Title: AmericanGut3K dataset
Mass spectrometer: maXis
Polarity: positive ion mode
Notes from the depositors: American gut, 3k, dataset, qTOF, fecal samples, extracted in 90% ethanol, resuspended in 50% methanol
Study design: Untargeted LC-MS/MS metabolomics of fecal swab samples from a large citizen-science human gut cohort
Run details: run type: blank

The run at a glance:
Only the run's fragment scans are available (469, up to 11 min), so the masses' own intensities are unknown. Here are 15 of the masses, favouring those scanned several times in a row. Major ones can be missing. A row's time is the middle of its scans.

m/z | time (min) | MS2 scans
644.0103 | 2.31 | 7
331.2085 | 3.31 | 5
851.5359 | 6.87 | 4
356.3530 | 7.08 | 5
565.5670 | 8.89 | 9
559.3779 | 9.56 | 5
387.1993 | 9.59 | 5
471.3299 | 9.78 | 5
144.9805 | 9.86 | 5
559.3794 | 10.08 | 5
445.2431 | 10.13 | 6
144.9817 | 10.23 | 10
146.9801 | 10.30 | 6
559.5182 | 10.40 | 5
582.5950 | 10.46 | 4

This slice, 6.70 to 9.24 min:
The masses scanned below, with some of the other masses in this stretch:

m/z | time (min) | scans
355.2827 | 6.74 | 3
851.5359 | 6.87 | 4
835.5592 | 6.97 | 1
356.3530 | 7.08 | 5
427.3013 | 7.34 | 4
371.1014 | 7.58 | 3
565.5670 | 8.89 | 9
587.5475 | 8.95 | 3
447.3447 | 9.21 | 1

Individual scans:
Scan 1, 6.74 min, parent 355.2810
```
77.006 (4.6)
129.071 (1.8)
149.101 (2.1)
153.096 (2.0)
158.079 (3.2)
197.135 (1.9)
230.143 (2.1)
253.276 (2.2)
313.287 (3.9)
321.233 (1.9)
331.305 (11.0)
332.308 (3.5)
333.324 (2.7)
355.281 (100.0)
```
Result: Best ion formula, uncertain: C19H40NaO4+. This ion alone may not settle the call.

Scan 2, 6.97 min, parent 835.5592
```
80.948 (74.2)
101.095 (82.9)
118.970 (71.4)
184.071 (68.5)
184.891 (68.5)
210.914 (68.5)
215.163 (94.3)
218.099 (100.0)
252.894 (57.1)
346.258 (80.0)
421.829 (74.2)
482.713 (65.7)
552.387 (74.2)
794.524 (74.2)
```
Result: Best ion formula, uncertain: C46H80N2O9P+.

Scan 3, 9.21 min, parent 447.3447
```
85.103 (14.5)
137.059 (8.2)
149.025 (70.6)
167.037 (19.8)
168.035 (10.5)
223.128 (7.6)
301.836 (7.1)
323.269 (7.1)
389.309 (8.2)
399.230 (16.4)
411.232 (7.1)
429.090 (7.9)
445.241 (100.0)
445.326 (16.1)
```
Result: Best ion formula, uncertain: C28H47O4+. A better scan would help confirm this. Some main peaks are unassigned, so the spectrum may be mixed.

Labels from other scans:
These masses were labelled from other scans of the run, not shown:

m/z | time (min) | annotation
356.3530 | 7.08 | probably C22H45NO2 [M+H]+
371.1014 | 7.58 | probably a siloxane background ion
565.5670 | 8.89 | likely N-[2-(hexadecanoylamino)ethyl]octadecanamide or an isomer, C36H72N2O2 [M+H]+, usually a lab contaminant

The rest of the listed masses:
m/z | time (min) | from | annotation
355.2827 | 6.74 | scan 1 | tentatively C19H40NaO4+
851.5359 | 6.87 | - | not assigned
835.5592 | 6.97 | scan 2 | tentatively C46H80N2O9P+
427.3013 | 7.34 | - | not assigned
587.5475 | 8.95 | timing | probably [M+Na]+ of the molecule that gives 565.5670 (likely N-[2-(hexadecanoylamino)ethyl]octadecanamide or an isomer), usually a lab contaminant
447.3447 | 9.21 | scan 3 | tentatively C28H47O4+ (the spectrum may be mixed)

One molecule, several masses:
- At 8.89 min, 2 masses probably come from one molecule, likely N-[2-(hexadecanoylamino)ethyl]octadecanamide or an isomer (C36H72N2O2), usually a lab contaminant: 565.5670 [M+H]+ and 587.5475 [M+Na]+.